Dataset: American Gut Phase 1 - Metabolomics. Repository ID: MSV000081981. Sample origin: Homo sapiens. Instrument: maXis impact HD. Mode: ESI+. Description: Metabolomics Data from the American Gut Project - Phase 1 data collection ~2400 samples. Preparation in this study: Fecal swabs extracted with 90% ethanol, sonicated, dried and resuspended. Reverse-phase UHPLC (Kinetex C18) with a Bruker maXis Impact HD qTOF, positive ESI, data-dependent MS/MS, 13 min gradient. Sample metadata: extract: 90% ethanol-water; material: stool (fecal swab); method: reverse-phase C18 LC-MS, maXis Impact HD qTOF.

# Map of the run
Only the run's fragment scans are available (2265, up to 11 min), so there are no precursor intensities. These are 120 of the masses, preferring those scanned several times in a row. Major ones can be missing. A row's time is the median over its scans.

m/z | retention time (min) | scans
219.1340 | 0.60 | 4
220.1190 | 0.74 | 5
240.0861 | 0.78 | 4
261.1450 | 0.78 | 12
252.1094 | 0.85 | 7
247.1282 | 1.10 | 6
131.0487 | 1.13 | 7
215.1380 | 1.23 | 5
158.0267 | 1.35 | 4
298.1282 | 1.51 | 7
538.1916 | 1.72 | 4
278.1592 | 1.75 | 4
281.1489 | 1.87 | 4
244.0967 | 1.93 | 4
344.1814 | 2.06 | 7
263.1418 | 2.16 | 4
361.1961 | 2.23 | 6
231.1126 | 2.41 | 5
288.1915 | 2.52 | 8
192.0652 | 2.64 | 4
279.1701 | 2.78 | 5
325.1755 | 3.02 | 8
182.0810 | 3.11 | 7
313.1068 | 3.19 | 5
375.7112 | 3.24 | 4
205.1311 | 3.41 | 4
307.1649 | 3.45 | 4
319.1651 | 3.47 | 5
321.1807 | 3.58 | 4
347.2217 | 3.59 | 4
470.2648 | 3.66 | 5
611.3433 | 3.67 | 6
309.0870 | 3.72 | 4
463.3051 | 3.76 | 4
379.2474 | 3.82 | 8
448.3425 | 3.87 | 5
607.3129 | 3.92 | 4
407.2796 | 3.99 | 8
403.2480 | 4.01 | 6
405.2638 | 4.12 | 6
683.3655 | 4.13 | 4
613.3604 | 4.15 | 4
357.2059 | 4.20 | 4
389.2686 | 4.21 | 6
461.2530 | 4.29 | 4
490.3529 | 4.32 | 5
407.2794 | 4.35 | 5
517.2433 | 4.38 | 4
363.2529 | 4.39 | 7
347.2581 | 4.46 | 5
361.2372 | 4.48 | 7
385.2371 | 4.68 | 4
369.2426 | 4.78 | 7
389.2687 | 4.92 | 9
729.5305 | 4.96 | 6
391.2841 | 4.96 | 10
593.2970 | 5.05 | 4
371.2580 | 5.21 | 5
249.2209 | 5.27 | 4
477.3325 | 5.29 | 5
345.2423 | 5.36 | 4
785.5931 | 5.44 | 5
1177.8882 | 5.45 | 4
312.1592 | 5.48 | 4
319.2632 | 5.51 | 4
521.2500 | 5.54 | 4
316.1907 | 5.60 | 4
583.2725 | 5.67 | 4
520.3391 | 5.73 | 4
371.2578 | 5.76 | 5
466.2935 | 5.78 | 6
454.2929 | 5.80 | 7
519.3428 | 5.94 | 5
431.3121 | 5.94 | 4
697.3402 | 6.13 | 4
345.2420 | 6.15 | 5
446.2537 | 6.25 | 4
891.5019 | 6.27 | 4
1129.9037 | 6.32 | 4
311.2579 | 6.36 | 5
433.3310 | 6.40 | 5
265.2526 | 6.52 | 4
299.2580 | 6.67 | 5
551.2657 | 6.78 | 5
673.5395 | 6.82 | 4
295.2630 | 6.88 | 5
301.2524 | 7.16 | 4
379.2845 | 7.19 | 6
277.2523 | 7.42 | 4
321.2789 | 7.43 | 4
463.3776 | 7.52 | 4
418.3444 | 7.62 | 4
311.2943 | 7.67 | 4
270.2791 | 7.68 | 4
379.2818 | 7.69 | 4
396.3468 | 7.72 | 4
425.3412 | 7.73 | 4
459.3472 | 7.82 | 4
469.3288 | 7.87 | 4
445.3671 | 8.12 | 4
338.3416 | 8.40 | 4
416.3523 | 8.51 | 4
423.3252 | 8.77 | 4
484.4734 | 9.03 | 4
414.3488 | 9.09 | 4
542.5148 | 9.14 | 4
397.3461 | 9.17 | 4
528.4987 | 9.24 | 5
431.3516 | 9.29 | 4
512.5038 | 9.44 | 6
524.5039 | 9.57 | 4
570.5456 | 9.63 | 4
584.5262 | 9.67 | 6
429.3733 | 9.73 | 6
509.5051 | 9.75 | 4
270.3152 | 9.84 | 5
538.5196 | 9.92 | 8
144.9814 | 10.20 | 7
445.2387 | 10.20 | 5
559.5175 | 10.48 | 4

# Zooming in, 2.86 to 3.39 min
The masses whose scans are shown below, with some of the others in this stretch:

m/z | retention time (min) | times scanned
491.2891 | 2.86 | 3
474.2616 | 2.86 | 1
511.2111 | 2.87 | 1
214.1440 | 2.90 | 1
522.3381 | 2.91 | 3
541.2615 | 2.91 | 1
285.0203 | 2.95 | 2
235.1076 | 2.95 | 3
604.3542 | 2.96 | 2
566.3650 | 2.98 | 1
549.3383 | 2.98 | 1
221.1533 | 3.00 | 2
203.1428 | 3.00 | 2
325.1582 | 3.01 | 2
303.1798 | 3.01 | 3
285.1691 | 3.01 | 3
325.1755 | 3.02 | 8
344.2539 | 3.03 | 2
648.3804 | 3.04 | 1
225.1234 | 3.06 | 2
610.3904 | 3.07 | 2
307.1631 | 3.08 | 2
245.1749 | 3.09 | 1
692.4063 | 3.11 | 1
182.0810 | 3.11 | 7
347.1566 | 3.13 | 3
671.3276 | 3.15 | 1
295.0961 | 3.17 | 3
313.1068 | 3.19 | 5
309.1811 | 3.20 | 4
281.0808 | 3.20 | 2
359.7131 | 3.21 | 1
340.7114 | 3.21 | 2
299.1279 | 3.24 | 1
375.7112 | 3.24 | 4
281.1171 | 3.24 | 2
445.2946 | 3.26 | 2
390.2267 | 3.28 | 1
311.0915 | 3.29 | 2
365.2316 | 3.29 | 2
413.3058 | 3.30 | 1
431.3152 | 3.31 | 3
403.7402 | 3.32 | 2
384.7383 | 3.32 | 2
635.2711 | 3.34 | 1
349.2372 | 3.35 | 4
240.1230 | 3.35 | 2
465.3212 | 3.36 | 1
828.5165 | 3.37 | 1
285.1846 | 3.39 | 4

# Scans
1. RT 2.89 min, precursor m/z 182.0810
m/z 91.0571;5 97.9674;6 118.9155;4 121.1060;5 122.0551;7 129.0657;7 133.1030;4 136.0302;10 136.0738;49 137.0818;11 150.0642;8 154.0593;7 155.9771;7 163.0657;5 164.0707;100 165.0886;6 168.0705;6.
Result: C9H12NO3+; most likely C9H11NO3 as [M+H]+. No structure assigned. A better scan would help confirm this. Estimated probability 0.82.
Assigned peaks:
- 164.0707 C9H10NO2+ loss of H2O

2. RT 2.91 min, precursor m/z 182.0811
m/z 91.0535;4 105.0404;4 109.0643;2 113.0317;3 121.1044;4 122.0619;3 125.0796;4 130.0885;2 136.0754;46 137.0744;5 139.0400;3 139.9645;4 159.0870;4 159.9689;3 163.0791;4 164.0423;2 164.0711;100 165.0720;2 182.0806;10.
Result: C9H12NO3+; most likely C9H11NO3 as [M+H]+. No structure assigned. A better scan would help confirm this. Estimated probability 0.82.
Assigned peaks:
- 136.0754 C8H10NO+ loss of CH2O2
- 164.0711 C9H10NO2+ loss of H2O
- 182.0806 C9H12NO3+ precursor

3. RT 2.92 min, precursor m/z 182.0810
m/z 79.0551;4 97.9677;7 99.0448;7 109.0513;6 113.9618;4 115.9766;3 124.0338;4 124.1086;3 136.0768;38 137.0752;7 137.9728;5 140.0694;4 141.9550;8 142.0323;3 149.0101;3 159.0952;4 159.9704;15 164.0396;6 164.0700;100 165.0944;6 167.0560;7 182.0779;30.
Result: C9H12NO3+; most likely C9H11NO3 as [M+H]+. No structure assigned. A better scan would help confirm this. Estimated probability 0.84.
Assigned peaks:
- 99.0448 C5H7O2+ loss of C4H5NO
- 164.0700 C9H10NO2+ loss of H2O

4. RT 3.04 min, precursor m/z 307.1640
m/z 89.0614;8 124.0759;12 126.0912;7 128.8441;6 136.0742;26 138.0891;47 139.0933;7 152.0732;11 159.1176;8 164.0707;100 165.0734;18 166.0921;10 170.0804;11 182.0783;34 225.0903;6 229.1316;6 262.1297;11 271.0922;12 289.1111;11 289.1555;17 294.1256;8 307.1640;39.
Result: Best ion formula, uncertain: C16H23N2O4+. A better scan would help confirm this.

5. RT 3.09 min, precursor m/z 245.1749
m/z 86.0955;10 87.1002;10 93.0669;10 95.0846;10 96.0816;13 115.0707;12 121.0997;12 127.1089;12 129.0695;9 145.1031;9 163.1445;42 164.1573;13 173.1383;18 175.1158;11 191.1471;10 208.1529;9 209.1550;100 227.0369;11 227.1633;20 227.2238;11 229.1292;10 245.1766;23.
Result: Neutral losses: H2O to 227.1633. Small ions: 95.0846 C7H11+. No formula scored well. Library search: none.

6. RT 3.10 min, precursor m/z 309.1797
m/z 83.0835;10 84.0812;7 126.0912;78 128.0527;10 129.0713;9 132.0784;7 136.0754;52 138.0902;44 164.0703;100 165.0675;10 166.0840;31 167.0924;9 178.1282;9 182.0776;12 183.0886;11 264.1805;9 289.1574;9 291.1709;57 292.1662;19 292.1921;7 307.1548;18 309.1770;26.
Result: Best ion formula, uncertain: C16H25N2O4+. A better scan would help confirm this. Estimated probability 0.83.
Assigned peaks:
- 84.0812 C5H10N+
- 126.0912 C7H12NO+
- 136.0754 C8H10NO+
- 138.0902 C8H12NO+
- 164.0703 C9H10NO2+
- 183.0886 C9H13NO3+•
- 291.1709 C16H23N2O3+ loss of H2O
- 309.1770 C16H25N2O4+ precursor

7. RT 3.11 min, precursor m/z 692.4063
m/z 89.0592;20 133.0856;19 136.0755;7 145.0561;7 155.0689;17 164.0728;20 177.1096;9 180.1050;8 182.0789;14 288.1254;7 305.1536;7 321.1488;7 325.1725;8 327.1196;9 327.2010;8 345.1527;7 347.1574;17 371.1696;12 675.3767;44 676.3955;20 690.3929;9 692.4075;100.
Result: Best ion formula, uncertain: C30H62NO16+. A better scan would help confirm this.

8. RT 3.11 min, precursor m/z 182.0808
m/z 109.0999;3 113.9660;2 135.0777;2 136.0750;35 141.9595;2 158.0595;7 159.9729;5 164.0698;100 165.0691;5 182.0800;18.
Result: C9H12NO3+; most likely C9H11NO3 as [M+H]+. No structure assigned. A better scan would help confirm this. Estimated probability 0.84.
Assigned peaks:
- 136.0750 C8H10NO+ loss of CH2O2
- 164.0698 C9H10NO2+ loss of H2O
- 182.0800 C9H12NO3+ precursor

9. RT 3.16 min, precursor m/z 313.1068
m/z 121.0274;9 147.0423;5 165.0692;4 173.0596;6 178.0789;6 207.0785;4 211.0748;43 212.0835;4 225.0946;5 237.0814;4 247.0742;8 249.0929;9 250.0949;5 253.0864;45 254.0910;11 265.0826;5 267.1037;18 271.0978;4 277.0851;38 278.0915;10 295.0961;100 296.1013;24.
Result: C18H17O5+; most likely C18H16O5 as [M+H]+. No structure assigned. Estimated probability 0.94.
Assigned peaks:
- 121.0274 C7H5O2+
- 173.0596 C11H9O2+
- 211.0748 C14H11O2+
- 247.0742 C17H11O2+
- 253.0864 C16H13O3+ loss of C2H4O2
- 277.0851 C18H13O3+ loss of 2 H2O
- 295.0961 C18H15O4+ loss of H2O

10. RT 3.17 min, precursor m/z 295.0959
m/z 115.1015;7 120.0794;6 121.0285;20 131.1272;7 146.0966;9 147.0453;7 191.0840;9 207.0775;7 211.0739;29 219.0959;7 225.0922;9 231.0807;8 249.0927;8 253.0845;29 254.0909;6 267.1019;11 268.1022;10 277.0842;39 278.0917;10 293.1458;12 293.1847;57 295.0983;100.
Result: Comes out with scan 9, and the two masses fit one molecule, C18H16O5, as [M+H]+ there and [M+H-H2O]+ here. From this scan alone: Neutral losses: H2O to 277.0842, CO to 267.1019, C2H2O to 253.0845, CH2O2 + H2O to 231.0807. Small ions: 146.0966 C10H12N+. No formula scored well. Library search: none.

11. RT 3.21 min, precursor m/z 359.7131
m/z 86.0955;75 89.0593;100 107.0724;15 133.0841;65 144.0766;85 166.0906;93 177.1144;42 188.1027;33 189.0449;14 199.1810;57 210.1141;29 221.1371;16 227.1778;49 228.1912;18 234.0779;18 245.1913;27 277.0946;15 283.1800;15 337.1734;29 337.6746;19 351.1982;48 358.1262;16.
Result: Small ions: 144.0766 C5H10N3O2+, 89.0593 C4H9O2+, 86.0955 C5H12N+. Possible markers: 89.0593 (polyethylene glycol unit), 86.0955 (leucine or isoleucine immonium). No formula scored well. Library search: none.

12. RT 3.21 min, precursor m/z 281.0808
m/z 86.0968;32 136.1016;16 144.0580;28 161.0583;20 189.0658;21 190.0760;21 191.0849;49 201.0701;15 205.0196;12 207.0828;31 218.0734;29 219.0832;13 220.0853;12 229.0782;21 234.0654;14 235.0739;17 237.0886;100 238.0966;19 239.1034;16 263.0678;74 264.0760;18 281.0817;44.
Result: Small ions: 86.0968 C5H12N+. Possible markers: 86.0968 (leucine or isoleucine immonium). No formula scored well. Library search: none.

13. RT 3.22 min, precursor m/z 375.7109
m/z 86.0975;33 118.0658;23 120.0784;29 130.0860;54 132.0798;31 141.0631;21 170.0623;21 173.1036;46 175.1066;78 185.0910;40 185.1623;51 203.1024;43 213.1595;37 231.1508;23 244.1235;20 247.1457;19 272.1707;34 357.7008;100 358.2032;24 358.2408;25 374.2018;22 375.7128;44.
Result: Neutral losses: H2O to 357.7008. Small ions: 132.0798 C9H10N+, 130.0860 C6H12NO2+. No formula scored well. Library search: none.

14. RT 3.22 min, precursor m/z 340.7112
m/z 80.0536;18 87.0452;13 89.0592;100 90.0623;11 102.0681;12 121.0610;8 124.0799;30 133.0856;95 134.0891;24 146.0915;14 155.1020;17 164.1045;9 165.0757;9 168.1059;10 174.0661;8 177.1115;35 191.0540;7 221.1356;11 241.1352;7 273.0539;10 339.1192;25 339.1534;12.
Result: Small ions: 133.0856 C6H13O3+, 89.0592 C4H9O2+. Possible markers: 133.0856 (polyethylene glycol unit), 89.0592 (polyethylene glycol unit). No formula scored well. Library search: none.

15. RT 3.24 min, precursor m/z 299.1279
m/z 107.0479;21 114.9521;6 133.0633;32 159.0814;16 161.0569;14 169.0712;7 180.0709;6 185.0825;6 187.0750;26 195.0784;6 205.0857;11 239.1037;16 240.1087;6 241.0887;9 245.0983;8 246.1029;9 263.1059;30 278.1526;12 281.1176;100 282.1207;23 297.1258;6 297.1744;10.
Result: [M+H]+ of C18H18O4; best candidate, uncertain: Enterolactone, O=C1OCC(Cc2cccc(O)c2)C1Cc1cccc(O)c1. Estimated probability 0.58.
Assigned peaks:
- 187.0750 C12H11O2+
- 205.0857 C12H13O3+ loss of C6H6O
- 263.1059 C18H15O2+ loss of 2 H2O
- 281.1176 C18H17O3+ loss of H2O
Ranked candidates for C18H18O4 [M+H]+:
- Enterolactone, O=C1OCC(Cc2cccc(O)c2)C1Cc1cccc(O)c1 58%
- something else 42%

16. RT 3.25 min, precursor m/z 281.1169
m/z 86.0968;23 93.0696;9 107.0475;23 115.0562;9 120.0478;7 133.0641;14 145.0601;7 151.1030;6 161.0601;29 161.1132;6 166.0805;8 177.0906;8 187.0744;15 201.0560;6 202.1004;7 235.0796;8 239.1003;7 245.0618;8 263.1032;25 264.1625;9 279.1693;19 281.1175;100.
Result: Small ions: 145.0601 C5H9N2O3+, 93.0696 C7H9+, 86.0968 C5H12N+. Possible markers: 86.0968 (leucine or isoleucine immonium). No formula scored well. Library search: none.

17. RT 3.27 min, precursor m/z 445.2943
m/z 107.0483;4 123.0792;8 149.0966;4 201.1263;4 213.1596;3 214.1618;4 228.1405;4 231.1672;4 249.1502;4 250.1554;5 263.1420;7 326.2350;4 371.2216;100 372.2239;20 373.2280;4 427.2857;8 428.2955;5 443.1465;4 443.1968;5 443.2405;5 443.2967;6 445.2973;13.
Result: Best ion formula, uncertain: C27H41O5+. Estimated probability 0.77.
Assigned peaks:
- 123.0792 C8H11O+
- 201.1263 C14H17O+
- 371.2216 C23H31O4+ loss of C4H10O
- 445.2973 C27H41O5+ precursor

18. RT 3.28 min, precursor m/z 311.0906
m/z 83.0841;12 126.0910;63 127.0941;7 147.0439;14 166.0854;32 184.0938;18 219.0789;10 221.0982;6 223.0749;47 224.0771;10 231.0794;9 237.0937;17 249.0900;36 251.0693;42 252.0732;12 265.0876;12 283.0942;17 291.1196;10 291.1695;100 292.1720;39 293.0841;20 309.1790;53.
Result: The ion is C18H15O5+. A better scan would help confirm this. Much of the strong signal is not assigned to this ion.

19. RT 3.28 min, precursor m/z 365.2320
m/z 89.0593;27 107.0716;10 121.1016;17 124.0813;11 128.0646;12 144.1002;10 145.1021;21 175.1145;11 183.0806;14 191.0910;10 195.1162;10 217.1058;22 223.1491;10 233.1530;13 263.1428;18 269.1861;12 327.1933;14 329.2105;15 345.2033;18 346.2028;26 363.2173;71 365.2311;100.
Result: Best ion formula, uncertain: C21H33O5+.

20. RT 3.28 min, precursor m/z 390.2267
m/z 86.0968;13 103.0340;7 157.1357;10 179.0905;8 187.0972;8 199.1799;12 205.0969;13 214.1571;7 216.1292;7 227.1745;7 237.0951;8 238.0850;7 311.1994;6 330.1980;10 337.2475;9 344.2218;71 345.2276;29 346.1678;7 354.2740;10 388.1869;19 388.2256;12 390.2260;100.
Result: The ion is C22H32NO5+.

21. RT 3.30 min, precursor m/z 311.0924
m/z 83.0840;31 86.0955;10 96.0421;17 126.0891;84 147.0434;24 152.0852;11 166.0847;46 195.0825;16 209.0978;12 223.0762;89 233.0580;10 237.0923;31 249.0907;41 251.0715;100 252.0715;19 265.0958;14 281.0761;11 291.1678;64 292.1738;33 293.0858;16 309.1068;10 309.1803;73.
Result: Neutral losses: C2H4O2 to 251.0715, C2H2O3 to 237.0923. Small ions: 86.0955 C5H12N+. No formula scored well. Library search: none.

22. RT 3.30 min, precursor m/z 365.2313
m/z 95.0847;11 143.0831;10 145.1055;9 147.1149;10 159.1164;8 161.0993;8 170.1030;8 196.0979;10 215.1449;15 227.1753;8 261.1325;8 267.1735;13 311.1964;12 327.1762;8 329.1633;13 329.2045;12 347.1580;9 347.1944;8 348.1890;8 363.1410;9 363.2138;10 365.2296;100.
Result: Best ion formula, uncertain: C21H33O5+.

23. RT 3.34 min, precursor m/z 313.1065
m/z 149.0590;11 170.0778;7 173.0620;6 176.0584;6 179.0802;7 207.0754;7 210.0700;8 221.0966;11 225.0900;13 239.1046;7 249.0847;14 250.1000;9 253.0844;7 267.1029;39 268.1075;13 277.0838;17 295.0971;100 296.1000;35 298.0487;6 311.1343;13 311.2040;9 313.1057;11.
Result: C18H17O5+; most likely C18H16O5 as [M+H]+. No structure assigned. A better scan would help confirm this. Estimated probability 0.73.
Assigned peaks:
- 149.0590 C9H9O2+
- 221.0966 C16H13O+ loss of C2H4O4
- 225.0900 C15H13O2+ loss of C3H4O3
- 253.0844 C16H13O3+ loss of C2H4O2
- 295.0971 C18H15O4+ loss of H2O
- 313.1057 C18H17O5+ precursor

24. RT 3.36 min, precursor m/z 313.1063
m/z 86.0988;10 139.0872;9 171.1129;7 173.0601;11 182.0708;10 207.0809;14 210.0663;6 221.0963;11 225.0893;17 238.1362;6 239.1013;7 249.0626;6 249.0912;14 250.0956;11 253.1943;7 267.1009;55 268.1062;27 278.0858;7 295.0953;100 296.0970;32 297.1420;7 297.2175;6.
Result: C18H17O5+; most likely C18H16O5 as [M+H]+. No structure assigned. A better scan would help confirm this. Estimated probability 0.73.
Assigned peaks:
- 173.0601 C11H9O2+
- 207.0809 C15H11O+
- 221.0963 C16H13O+ loss of C2H4O4
- 249.0912 C17H13O2+ loss of CH2O2 + H2O
- 267.1009 C17H15O3+ loss of CH2O2
- 295.0953 C18H15O4+ loss of H2O

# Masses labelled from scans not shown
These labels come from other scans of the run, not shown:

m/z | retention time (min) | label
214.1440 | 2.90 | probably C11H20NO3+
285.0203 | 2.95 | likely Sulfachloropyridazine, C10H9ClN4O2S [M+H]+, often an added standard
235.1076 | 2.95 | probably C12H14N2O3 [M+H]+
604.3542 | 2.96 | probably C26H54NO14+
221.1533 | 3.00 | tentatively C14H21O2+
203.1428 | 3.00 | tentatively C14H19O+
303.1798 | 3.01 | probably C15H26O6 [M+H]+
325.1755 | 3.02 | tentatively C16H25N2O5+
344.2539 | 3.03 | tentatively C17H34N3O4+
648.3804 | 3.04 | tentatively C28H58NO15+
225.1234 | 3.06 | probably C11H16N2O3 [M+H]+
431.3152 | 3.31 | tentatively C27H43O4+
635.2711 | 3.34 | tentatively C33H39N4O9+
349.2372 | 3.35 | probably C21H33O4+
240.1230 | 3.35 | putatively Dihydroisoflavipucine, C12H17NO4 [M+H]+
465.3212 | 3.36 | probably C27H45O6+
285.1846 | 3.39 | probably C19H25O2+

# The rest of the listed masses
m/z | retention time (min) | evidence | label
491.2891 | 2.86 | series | likely an ethoxylated polymer, one of a series 44.026 Da apart in neutral mass
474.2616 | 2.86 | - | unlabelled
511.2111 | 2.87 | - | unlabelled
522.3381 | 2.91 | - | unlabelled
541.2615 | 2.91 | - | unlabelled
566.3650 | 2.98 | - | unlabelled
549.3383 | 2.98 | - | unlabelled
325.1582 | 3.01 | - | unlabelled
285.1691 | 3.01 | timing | probably [M+H-H2O]+ of the molecule that gives 303.1798 (C15H26O6)
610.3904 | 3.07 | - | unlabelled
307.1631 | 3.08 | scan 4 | tentatively C16H23N2O4+
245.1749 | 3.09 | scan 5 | unlabelled
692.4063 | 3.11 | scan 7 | tentatively C30H62NO16+
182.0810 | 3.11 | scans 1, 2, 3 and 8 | probably C9H11NO3 [M+H]+
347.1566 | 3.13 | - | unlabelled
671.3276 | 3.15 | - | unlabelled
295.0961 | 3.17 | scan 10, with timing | probably [M+H-H2O]+ of the molecule that gives 313.1068 (C18H16O5)
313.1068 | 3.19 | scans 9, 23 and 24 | probably C18H16O5 [M+H]+
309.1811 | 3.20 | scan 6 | tentatively C16H25N2O4+
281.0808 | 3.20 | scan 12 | unlabelled
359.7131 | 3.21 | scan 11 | unlabelled
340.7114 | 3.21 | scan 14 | unlabelled
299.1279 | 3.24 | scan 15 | tentatively Enterolactone, C18H18O4 [M+H]+
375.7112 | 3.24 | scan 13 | unlabelled
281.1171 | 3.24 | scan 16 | unlabelled
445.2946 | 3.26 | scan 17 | tentatively C27H41O5+
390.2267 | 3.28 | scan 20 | probably C22H32NO5+
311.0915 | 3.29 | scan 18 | probably C18H15O5+ (the spectrum may be mixed)
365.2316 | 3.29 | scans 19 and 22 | tentatively C21H33O5+
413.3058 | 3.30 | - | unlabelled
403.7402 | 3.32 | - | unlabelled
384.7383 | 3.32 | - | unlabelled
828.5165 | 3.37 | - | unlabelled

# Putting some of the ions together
- At 3.01 min, 2 masses probably come from one molecule, C15H26O6: 303.1798 [M+H]+ and 285.1691 [M+H-H2O]+.
- At 3.19 min, 2 masses probably come from one molecule, C18H16O5: 313.1068 [M+H]+ and 295.0961 [M+H-H2O]+.